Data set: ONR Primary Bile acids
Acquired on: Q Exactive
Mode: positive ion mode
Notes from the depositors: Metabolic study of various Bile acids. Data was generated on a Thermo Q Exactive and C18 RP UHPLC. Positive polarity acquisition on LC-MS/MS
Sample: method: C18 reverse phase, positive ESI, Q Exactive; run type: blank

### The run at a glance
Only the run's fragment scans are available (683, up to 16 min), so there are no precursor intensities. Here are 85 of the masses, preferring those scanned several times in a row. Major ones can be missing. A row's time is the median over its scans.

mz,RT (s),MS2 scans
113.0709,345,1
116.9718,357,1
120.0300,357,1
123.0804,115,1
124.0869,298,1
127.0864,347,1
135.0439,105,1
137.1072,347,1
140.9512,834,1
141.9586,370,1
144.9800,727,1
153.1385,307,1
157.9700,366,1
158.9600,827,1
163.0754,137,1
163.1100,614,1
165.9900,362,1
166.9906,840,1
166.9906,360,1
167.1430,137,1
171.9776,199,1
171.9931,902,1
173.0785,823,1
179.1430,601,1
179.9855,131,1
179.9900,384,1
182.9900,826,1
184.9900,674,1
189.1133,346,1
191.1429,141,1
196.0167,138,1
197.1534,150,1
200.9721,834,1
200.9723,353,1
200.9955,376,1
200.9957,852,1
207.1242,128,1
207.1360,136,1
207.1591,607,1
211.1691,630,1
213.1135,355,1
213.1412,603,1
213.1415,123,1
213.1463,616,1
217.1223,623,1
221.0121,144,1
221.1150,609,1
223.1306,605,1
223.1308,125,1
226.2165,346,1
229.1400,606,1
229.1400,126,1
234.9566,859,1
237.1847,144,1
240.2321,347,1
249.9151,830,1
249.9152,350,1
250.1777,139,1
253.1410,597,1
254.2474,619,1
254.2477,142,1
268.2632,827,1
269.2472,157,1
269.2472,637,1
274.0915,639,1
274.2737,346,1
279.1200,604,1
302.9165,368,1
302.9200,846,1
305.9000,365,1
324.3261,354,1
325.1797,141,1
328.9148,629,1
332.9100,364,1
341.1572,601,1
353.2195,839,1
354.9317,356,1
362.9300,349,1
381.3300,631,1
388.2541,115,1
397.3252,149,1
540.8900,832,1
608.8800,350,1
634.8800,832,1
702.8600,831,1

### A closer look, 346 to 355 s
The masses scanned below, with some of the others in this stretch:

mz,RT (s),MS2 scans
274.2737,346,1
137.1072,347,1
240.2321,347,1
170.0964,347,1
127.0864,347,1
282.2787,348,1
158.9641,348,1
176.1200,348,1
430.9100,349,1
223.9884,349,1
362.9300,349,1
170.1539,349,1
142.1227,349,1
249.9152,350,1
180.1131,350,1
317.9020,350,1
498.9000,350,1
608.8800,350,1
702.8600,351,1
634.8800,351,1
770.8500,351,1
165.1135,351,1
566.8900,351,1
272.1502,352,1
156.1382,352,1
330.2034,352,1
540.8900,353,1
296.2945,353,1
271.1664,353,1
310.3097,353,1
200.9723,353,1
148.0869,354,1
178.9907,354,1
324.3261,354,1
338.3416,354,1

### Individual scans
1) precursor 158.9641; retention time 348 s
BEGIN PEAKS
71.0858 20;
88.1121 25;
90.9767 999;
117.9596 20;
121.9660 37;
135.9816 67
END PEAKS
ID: Reads as salt cluster ion.

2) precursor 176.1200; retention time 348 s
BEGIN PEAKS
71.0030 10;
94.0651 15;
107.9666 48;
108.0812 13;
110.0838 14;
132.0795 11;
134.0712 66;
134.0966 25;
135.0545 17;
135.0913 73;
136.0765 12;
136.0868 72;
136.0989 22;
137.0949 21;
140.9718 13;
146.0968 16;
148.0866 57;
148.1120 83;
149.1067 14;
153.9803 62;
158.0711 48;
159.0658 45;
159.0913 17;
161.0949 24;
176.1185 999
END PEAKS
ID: The ion is C10H14N3+.
Assigned peaks: 176.1185 = C10H14N3+ (precursor) | 161.0949 = C9H11N3+• | 159.0913 = C10H11N2+ loss of NH3 | 149.1067 = C9H13N2+ loss of HCN | 148.0866 = C8H10N3+ loss of C2H4 | 137.0949 = C7H11N3+• | 136.0989 = C8H12N2+• | 136.0868 = C7H10N3+ loss of C3H4 | 135.0913 = C8H11N2+ loss of C2H3N | 134.0966 = C9H12N+ loss of CH2N2 | 134.0712 = C7H8N3+ loss of C3H6 | 108.0812 = C7H10N+ loss of C3H4N2 | 94.0651 = C6H8N+ loss of C4H6N2

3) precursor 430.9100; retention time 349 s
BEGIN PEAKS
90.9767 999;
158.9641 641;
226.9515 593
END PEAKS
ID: Reads as salt cluster ion.

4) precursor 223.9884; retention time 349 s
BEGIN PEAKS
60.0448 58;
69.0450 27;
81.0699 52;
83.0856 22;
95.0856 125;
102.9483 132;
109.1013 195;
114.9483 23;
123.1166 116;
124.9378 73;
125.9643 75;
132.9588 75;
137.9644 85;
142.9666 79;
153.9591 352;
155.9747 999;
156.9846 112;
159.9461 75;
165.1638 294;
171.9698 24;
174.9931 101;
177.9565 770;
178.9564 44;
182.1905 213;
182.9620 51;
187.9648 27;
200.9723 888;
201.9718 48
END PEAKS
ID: Reads as inorganic or metal-containing ion.

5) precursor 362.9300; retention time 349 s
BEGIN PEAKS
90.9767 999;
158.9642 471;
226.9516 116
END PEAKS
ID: Reads as salt cluster ion.

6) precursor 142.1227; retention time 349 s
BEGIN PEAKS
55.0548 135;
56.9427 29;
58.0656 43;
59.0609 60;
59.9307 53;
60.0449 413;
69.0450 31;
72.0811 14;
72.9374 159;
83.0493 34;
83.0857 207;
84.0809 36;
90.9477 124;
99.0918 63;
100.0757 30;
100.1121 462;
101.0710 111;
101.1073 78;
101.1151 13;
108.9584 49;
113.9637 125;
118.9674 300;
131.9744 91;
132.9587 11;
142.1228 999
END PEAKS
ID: C8H16NO+; most likely C8H15NO as [M+H]+. No structure assigned.
Assigned peaks: 142.1228 = C8H16NO+ (precursor) | 100.1121 = C6H14N+ loss of C2H2O | 100.0757 = C5H10NO+ loss of C3H6 | 84.0809 = C5H10N+ loss of C3H6O | 83.0857 = C6H11+ loss of C2H5NO | 83.0493 = C5H7O+ loss of C3H9N | 60.0449 = C2H6NO+ loss of C6H10 | 58.0656 = C3H8N+ loss of C5H8O | 55.0548 = C4H7+ loss of C4H9NO

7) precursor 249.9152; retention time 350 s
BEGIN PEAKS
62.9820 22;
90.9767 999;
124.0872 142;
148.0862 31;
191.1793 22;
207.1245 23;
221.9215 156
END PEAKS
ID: Reads as inorganic or metal-containing ion.

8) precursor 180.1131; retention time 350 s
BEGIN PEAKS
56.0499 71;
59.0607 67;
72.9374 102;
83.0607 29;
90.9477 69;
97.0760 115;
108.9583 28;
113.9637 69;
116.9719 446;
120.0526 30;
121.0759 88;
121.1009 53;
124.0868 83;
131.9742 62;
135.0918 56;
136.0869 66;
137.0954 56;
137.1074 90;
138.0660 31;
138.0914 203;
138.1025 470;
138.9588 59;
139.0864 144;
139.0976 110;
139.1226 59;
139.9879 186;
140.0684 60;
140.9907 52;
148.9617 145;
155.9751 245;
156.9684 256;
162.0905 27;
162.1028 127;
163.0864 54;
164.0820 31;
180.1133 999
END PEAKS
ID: Ion formula probably C9H14N3O+.

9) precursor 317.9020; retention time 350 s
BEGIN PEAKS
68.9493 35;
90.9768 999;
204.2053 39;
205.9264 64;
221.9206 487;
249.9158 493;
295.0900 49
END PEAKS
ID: Reads as inorganic or metal-containing ion.

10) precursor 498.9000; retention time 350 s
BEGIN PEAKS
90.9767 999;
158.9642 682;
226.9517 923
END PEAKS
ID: Reads as salt cluster ion.

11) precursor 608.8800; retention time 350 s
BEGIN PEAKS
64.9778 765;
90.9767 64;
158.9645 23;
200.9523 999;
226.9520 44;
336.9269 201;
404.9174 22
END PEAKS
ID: Reads as inorganic or metal-containing ion.

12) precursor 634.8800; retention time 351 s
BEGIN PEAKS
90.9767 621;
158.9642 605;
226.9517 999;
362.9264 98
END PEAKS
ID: Reads as salt cluster ion.

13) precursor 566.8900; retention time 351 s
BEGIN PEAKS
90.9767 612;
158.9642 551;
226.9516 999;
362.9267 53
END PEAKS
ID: Reads as salt cluster ion.

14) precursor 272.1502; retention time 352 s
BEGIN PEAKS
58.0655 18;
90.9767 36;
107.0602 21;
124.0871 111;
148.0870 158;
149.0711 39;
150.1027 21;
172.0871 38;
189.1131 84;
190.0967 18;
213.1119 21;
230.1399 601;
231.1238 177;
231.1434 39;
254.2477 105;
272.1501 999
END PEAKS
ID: Losses from the precursor: C2H2O to 230.1399.

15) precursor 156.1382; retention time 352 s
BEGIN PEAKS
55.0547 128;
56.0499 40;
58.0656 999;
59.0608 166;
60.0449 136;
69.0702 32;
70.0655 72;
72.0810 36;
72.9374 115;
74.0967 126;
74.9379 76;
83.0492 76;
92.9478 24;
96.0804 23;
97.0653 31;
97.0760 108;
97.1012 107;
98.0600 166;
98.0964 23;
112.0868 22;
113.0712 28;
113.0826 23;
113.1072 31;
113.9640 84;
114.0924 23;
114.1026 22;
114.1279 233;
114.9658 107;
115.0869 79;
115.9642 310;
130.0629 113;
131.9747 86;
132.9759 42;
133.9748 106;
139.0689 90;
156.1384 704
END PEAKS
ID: C9H18NO+; most likely C9H17NO as [M+H]+. No structure assigned.
Possible structures for C9H17NO [M+H]+ (probability): Triacetonamine, CC1(C)CC(=O)CC(C)(C)N1 0.35 | other 0.65
Assigned peaks: 156.1384 = C9H18NO+ (precursor) | 114.1279 = C7H16N+ loss of C2H2O | 98.0600 = C5H8NO+ loss of C4H10 | 97.1012 = C7H13+ loss of C2H5NO | 83.0492 = C5H7O+ loss of C4H11N | 74.0967 = C4H12N+ loss of C5H6O | 70.0655 = C4H8N+ loss of C5H10O | 60.0449 = C2H6NO+ loss of C7H12 | 58.0656 = C3H8N+ loss of C6H10O | 56.0499 = C3H6N+ | 55.0547 = C4H7+

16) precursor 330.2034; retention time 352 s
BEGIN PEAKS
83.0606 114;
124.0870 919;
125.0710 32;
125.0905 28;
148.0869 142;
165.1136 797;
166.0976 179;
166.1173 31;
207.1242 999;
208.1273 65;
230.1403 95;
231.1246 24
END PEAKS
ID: No confident match or formula.

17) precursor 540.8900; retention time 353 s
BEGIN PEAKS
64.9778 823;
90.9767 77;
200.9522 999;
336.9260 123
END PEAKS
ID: Reads as inorganic or metal-containing ion.

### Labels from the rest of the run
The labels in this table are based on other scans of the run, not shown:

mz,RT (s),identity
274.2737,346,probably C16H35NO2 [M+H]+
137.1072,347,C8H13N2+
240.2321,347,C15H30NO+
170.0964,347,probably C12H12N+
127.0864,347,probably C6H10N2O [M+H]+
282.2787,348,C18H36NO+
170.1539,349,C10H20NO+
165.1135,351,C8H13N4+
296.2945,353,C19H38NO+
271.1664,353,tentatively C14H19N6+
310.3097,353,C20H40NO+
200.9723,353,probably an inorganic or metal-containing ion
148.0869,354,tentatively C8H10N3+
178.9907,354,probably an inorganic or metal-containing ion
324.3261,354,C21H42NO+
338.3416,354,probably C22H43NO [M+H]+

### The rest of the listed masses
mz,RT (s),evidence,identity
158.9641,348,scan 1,probably a salt cluster ion
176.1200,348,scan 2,C10H14N3+
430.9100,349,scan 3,probably a salt cluster ion
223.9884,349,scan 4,probably an inorganic or metal-containing ion
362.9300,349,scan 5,probably a salt cluster ion
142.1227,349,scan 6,probably C8H15NO [M+H]+
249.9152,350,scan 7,probably an inorganic or metal-containing ion
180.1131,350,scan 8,tentatively C9H14N3O+
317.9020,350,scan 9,probably an inorganic or metal-containing ion
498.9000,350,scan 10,probably a salt cluster ion
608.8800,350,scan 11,probably an inorganic or metal-containing ion
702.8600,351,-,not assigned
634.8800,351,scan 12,probably a salt cluster ion
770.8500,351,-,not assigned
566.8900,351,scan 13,probably a salt cluster ion
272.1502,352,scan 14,not assigned
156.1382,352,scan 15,probably C9H17NO [M+H]+
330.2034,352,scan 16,not assigned
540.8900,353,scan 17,probably an inorganic or metal-containing ion